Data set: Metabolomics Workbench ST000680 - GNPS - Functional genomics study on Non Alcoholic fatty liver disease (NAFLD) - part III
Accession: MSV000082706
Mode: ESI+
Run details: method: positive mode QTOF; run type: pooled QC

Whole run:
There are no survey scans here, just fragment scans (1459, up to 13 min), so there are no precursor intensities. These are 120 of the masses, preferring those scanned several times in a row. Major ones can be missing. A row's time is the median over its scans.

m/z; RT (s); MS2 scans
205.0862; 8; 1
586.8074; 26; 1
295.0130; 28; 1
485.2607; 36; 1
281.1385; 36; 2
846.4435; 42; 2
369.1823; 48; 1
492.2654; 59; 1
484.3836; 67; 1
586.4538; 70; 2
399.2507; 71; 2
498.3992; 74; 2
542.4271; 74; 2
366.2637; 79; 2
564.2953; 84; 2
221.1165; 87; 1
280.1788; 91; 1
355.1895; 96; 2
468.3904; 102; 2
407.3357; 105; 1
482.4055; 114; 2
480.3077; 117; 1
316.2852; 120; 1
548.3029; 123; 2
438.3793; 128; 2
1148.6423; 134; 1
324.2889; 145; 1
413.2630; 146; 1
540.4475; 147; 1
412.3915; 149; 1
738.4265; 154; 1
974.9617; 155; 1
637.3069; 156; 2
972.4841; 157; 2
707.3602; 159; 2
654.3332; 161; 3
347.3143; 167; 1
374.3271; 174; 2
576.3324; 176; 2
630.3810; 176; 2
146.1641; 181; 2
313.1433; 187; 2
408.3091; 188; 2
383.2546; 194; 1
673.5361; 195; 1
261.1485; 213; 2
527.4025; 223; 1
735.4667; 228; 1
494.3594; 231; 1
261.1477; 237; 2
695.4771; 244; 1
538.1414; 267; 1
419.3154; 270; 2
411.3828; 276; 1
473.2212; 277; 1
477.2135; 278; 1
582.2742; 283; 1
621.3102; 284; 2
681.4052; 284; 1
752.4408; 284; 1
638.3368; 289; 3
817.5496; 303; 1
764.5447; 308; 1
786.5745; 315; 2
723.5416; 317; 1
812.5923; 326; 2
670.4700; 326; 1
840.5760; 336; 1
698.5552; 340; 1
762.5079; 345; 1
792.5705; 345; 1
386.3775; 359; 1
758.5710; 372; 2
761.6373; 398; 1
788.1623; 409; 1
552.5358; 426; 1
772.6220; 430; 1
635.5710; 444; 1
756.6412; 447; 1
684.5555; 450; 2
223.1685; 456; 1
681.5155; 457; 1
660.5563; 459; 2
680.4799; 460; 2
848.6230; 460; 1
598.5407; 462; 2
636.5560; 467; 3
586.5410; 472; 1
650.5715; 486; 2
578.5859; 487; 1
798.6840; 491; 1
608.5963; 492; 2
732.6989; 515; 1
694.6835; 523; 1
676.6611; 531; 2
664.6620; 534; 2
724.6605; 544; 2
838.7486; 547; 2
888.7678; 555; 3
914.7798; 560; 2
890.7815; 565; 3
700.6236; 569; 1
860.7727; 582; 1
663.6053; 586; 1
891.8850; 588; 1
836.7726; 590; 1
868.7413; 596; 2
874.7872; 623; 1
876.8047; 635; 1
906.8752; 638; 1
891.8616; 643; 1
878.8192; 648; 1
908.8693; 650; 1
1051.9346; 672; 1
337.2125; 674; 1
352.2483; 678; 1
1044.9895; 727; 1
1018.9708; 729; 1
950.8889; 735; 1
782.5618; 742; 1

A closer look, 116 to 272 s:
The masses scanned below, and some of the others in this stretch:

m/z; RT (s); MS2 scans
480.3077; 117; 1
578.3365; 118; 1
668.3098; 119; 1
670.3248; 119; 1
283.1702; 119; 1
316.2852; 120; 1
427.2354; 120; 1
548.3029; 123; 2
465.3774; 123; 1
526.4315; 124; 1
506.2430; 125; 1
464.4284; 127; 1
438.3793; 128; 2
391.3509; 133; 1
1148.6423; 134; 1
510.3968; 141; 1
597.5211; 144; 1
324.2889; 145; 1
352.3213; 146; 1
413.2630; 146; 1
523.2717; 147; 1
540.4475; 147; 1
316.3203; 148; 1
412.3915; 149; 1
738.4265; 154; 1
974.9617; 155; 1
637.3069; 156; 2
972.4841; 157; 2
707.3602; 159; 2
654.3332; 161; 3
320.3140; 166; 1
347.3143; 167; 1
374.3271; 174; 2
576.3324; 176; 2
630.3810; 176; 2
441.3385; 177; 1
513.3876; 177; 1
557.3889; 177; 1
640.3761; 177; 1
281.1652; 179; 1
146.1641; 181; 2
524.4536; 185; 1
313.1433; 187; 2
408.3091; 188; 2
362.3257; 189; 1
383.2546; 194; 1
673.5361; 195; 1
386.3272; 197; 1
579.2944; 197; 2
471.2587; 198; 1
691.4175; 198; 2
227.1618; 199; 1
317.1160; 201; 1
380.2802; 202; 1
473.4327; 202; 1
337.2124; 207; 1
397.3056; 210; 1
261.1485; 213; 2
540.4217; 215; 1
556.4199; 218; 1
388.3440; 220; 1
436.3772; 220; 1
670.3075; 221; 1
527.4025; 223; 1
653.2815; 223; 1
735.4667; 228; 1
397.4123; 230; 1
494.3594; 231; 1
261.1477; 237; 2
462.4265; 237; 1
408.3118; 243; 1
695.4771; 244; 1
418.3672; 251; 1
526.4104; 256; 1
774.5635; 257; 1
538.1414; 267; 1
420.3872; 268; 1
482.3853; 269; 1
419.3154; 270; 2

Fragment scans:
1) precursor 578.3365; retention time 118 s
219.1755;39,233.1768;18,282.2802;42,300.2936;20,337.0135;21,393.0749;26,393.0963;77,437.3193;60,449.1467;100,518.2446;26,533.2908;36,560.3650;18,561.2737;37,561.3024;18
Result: Mass differences fit C2H8NO4P to 437.3193. No confident formula. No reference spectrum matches.

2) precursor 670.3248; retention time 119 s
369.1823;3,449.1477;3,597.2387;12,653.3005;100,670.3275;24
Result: Mass differences fit NH3 to 653.3005. Candidate ion formulas, none certain: C42H44N3O5+, score 0.10. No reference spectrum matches.

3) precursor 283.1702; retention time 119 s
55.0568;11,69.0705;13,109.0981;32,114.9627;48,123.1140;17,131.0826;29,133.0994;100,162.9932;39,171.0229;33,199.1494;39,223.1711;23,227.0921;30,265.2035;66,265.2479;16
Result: Low-mass fragments fit 69.0705 C5H9+. No confident formula. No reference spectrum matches.

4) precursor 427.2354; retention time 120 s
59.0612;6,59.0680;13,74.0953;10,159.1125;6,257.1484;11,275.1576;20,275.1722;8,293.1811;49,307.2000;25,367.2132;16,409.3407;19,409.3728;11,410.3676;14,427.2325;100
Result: Mass differences fit C2H4O2 to 367.2132. Low-mass fragments fit 59.0612 C2H7N2+. No confident formula. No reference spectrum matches.

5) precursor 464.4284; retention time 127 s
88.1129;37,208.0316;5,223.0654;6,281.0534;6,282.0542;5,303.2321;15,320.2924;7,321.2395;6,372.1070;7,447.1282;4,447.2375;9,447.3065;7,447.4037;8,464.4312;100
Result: Mass differences fit NH3 to 447.4037. Low-mass fragments fit 88.1129 C5H14N+. No confident formula. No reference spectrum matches.

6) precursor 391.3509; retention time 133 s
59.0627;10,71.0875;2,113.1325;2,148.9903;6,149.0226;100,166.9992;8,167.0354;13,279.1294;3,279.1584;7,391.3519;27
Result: Ion formula probably C21H47N2O4+. This ion alone may not settle the call.

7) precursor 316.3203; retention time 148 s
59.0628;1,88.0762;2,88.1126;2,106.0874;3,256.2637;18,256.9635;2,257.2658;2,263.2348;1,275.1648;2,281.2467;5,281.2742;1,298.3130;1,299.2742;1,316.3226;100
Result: Candidate ion formulas, none certain: C19H42NO2+, score 0.55. If right, neutral C19H41NO2, [M+H]+. Under C19H42NO2+: fragment formulas: 256.2637 C16H34NO+, 106.0874 C4H12NO2+, 88.1126 C5H14N+, 88.0762 C4H10NO+. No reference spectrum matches.

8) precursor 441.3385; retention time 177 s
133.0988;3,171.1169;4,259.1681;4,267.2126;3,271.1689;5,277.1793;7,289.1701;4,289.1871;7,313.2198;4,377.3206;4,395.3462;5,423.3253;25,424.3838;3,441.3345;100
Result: Ion formula probably C29H45O3+. (p = 0.80).
Peaks: 171.1169 C13H15+ | 259.1681 C17H23O2+ | 267.2126 C20H27+ | 271.1689 C18H23O2+ | 277.1793 C17H25O3+ | 377.3206 C28H41+ (CH2O2 + H2O lost) | 423.3253 C29H43O2+ (H2O lost) | 441.3345 C29H45O3+ precursor

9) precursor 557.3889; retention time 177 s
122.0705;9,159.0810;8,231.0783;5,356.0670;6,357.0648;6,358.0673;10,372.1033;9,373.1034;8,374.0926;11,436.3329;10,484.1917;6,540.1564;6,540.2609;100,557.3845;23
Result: Ion formula probably C32H53N4O2S+. This scan alone may not settle the call. Some main peaks are unassigned, so the spectrum may be mixed.

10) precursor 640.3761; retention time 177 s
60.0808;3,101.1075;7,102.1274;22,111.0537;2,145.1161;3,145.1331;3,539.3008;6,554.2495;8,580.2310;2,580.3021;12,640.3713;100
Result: Low-mass fragments fit 102.1274 C6H16N+, 101.1075 C5H13N2+, 60.0808 C3H10N+. No confident formula. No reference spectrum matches.

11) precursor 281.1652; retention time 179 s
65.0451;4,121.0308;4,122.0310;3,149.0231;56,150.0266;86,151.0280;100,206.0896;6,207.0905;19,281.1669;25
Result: Ion formula probably C16H23O4+. The selected precursor is its M+2 isotope peak.

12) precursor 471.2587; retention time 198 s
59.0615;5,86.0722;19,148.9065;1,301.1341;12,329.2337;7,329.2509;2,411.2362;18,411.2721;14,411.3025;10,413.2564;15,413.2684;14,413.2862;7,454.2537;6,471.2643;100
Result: Mass differences fit C2H4O2 to 411.2362. Low-mass fragments fit 59.0615 C2H7N2+. No confident formula. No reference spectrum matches.

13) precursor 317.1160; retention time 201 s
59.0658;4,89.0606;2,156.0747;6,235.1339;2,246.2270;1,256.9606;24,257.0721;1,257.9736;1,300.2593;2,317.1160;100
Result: Ion formula probably C16H22KO4+. This ion alone may not settle the call.

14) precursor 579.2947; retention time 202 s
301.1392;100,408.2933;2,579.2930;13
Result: Ion formula probably C32H44NaO8+. (p = 0.82).
Peaks: 301.1392 C16H22NaO4+ | 579.2930 C32H44NaO8+ precursor

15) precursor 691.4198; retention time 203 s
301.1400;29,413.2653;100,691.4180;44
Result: Ion formula probably C40H60NaO8+. (p = 0.64).
Peaks: 301.1400 C16H22NaO4+ | 413.2653 C24H38NaO4+ | 691.4180 C40H60NaO8+ precursor

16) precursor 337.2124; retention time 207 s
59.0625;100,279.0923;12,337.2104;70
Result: Ion formula probably C18H29N2O4+. Some main peaks are unassigned, so the spectrum may be mixed.

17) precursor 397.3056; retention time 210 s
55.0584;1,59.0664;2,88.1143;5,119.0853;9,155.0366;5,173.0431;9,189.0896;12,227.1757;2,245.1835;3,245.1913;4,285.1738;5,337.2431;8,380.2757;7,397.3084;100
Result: Low-mass fragments fit 119.0853 C9H11+. No confident formula. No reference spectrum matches.

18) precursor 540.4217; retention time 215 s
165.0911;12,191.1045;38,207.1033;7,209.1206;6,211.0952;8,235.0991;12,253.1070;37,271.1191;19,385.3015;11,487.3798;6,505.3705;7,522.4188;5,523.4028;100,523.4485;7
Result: Ion formula probably C31H58NO6+. (p = 0.69).
Peaks: 165.0911 C10H13O2+ | 211.0952 C11H15O4+ | 253.1070 C13H17O5+ | 271.1191 C13H19O6+ | 487.3798 C31H51O4+ (2 H2O + NH3 lost) | 522.4188 C31H56NO5+ (H2O lost) | 523.4028 C31H55O6+ (NH3 lost)

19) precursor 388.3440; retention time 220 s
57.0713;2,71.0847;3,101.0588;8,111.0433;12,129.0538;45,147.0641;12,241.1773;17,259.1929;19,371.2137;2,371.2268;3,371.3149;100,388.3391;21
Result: Likely Di(2-ethylhexyl) adipate, CCCCC(CC)COC(=O)CCCCC(=O)OCC(CC)CCCC (C22H42O4, [M+NH4]+). (p = 0.85). Likely class: Fatty Acyls.
Ranked candidates for C22H42O4 [M+NH4]+: 85% Di(2-ethylhexyl) adipate, CCCCC(CC)COC(=O)CCCCC(=O)OCC(CC)CCCC | 7% Dioctyl adipate, CCCCCCCCOC(=O)CCCCC(=O)OCCCCCCCC | 8% none of these
Peaks: 101.0588 C5H9O2+ | 111.0433 C6H7O2+ | 129.0538 C6H9O3+ | 371.3149 C22H43O4+ (NH3 lost) | 388.3391 C22H46NO4+ precursor

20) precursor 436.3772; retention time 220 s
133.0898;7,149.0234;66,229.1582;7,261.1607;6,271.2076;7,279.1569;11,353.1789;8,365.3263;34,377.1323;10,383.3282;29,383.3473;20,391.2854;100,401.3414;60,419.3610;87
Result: Ion formula probably C27H50NO3+. This scan alone may not settle the call.

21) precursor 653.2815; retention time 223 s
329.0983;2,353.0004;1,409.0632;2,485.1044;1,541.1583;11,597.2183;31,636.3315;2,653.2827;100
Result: Mass differences fit C4H8 to 597.2183. Candidate ion formulas, none certain: C32H45O14+, score 0.40. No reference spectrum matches.

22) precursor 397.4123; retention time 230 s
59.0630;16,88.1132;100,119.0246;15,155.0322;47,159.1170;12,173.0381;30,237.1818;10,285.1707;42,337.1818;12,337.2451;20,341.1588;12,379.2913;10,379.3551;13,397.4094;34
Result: Low-mass fragments fit 159.1170 C12H15+, 88.1132 C5H14N+. No confident formula. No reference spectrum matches.

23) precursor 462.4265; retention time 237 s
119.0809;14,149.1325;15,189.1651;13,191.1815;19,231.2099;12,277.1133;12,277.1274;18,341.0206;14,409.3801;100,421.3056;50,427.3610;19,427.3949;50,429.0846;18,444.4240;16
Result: Low-mass fragments fit 149.1325 C11H17+, 119.0809 C4H11N2O2+. No confident formula. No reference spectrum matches.

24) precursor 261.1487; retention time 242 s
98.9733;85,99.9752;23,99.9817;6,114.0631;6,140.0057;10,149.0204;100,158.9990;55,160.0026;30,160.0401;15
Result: Ion formula probably C16H21O3+. This scan alone may not settle the call. Some main peaks are unassigned, so the spectrum may be mixed.

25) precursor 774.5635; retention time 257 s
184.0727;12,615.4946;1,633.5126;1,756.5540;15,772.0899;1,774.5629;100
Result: Likely the lipid PC 34:2;O (C42H80NO9P, [M+H]+). (p = 0.74).
Peaks: 184.0727 C5H15NO4P+ | 633.5126 C39H69O6+ | 756.5540 C42H79NO8P+ (H2O lost) | 774.5629 C42H81NO9P+ precursor

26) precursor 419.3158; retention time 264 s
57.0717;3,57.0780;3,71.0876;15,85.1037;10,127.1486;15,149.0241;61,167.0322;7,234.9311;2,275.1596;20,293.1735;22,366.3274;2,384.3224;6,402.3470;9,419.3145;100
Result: C26H43O4+; most likely C26H42O4 as [M+H]+. No structure assigned. This scan alone may not settle the call. (p = 0.87).
Peaks: 127.1486 C9H19+ | 149.0241 C8H5O3+ | 293.1735 C17H25O4+ | 419.3145 C26H43O4+ precursor

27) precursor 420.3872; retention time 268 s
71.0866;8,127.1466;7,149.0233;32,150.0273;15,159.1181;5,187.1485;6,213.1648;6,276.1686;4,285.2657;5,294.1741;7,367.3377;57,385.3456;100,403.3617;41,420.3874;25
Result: C27H50NO2+; most likely C27H46O2 as [M+NH4]+. No structure assigned. (p = 0.76).
Ranked candidates for C27H46O2 [M+NH4]+: 8% 5Alpha-Cholestan-3Beta-Ol-6-One, CC(C)CCCC(C)C1CCC2C3CC(=O)C4CC(O)CCC4(C)C3CCC12C | 7% 7alpha-hydroxy-5beta-cholestan-3-one, CC(C)CCCC(C)C1CCC2C3C(O)CC4CC(=O)CCC4(C)C3CCC12C | 7% 15-ketocholestane, CC(C)CCCC(C)C1CC(=O)C2C3CCC4CC(O)CCC4(C)C3CCC12C | 78% none of these
Peaks: 71.0866 C5H11+ | 159.1181 C12H15+ | 187.1485 C14H19+ | 213.1648 C16H21+ | 367.3377 C27H43+ (2 H2O + NH3 lost) | 385.3456 C27H45O+ (H2O + NH3 lost) | 420.3874 C27H50NO2+ precursor

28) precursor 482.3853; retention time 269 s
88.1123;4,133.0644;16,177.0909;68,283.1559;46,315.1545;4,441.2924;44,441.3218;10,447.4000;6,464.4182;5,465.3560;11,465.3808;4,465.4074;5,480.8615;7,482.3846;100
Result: Ion formula probably C28H52NO5+. (p = 0.64).
Peaks: 133.0644 C9H9O+ | 177.0909 C11H13O2+ | 283.1559 C15H23O5+ | 465.3560 C28H49O5+ (NH3 lost) | 482.3846 C28H52NO5+ precursor

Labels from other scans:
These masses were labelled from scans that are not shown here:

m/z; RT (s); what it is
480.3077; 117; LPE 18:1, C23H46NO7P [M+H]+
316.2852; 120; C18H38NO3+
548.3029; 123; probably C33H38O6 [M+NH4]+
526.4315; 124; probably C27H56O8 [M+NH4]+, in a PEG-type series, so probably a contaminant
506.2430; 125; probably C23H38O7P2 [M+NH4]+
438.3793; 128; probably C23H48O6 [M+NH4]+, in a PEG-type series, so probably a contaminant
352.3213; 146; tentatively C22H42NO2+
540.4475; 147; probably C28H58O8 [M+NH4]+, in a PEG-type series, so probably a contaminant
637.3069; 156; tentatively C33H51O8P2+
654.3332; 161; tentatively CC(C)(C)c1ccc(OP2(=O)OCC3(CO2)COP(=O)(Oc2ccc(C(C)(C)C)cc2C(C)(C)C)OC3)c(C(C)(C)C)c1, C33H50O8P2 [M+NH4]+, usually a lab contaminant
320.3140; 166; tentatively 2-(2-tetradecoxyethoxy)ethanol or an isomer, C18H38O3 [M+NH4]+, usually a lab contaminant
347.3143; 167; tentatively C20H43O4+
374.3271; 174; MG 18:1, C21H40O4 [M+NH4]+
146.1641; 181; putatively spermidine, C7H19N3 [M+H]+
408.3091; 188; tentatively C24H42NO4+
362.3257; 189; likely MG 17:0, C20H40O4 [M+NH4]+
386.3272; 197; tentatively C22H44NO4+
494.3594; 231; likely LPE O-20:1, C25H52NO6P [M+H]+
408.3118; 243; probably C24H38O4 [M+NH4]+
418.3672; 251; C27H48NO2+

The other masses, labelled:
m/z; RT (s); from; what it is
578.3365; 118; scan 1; unassigned
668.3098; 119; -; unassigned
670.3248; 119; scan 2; unassigned
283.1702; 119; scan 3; unassigned
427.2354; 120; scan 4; unassigned
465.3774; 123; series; likely an ethoxylated polymer, in a series 44.026 Da apart in neutral mass
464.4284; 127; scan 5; unassigned
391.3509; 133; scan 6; tentatively C21H47N2O4+
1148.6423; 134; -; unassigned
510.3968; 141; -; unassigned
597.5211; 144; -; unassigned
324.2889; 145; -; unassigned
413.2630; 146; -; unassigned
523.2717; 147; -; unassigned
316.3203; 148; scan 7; unassigned
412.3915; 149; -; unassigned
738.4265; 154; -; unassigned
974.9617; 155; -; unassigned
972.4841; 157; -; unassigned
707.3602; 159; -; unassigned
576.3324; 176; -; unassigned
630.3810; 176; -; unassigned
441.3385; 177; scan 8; tentatively C29H45O3+
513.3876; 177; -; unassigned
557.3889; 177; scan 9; tentatively C32H53N4O2S+ (the spectrum may be mixed)
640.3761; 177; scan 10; unassigned
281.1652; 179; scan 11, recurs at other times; perhaps an isotope peak of C16H23O4+ (perhaps background, or a peak's tail)
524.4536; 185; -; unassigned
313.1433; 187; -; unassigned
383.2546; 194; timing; probably [M+K]+ of the molecule that gives 362.3257 (likely MG 17:0)
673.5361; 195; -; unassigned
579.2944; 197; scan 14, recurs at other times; tentatively C32H44NaO8+ (perhaps background, or a peak's tail)
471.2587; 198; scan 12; unassigned
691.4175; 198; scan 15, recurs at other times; tentatively C40H60NaO8+ (perhaps background, or a peak's tail)
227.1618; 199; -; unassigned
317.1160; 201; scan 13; tentatively C16H22KO4+
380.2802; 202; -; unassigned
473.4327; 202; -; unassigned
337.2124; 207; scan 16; tentatively C18H29N2O4+ (the spectrum may be mixed)
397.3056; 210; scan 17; unassigned
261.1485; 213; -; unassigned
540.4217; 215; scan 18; tentatively C31H58NO6+
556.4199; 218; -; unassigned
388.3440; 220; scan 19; likely Di(2-ethylhexyl) adipate, C22H42O4 [M+NH4]+, usually a lab contaminant
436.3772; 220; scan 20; tentatively C27H50NO3+
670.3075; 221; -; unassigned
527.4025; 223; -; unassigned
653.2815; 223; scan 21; unassigned
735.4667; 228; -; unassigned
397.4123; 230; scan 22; unassigned
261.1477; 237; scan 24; tentatively C16H21O3+ (the spectrum may be mixed)
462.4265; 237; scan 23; unassigned
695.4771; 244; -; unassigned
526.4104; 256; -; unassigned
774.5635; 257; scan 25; likely PC 34:2;O, C42H80NO9P [M+H]+
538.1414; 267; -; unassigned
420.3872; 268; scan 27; probably C27H46O2 [M+NH4]+
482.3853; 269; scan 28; tentatively C28H52NO5+
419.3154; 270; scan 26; probably C26H42O4 [M+H]+

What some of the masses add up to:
- At 189 s, 2 masses probably come from one molecule, likely MG 17:0 (C20H40O4): 362.3257 [M+NH4]+ and 383.2546 [M+K]+.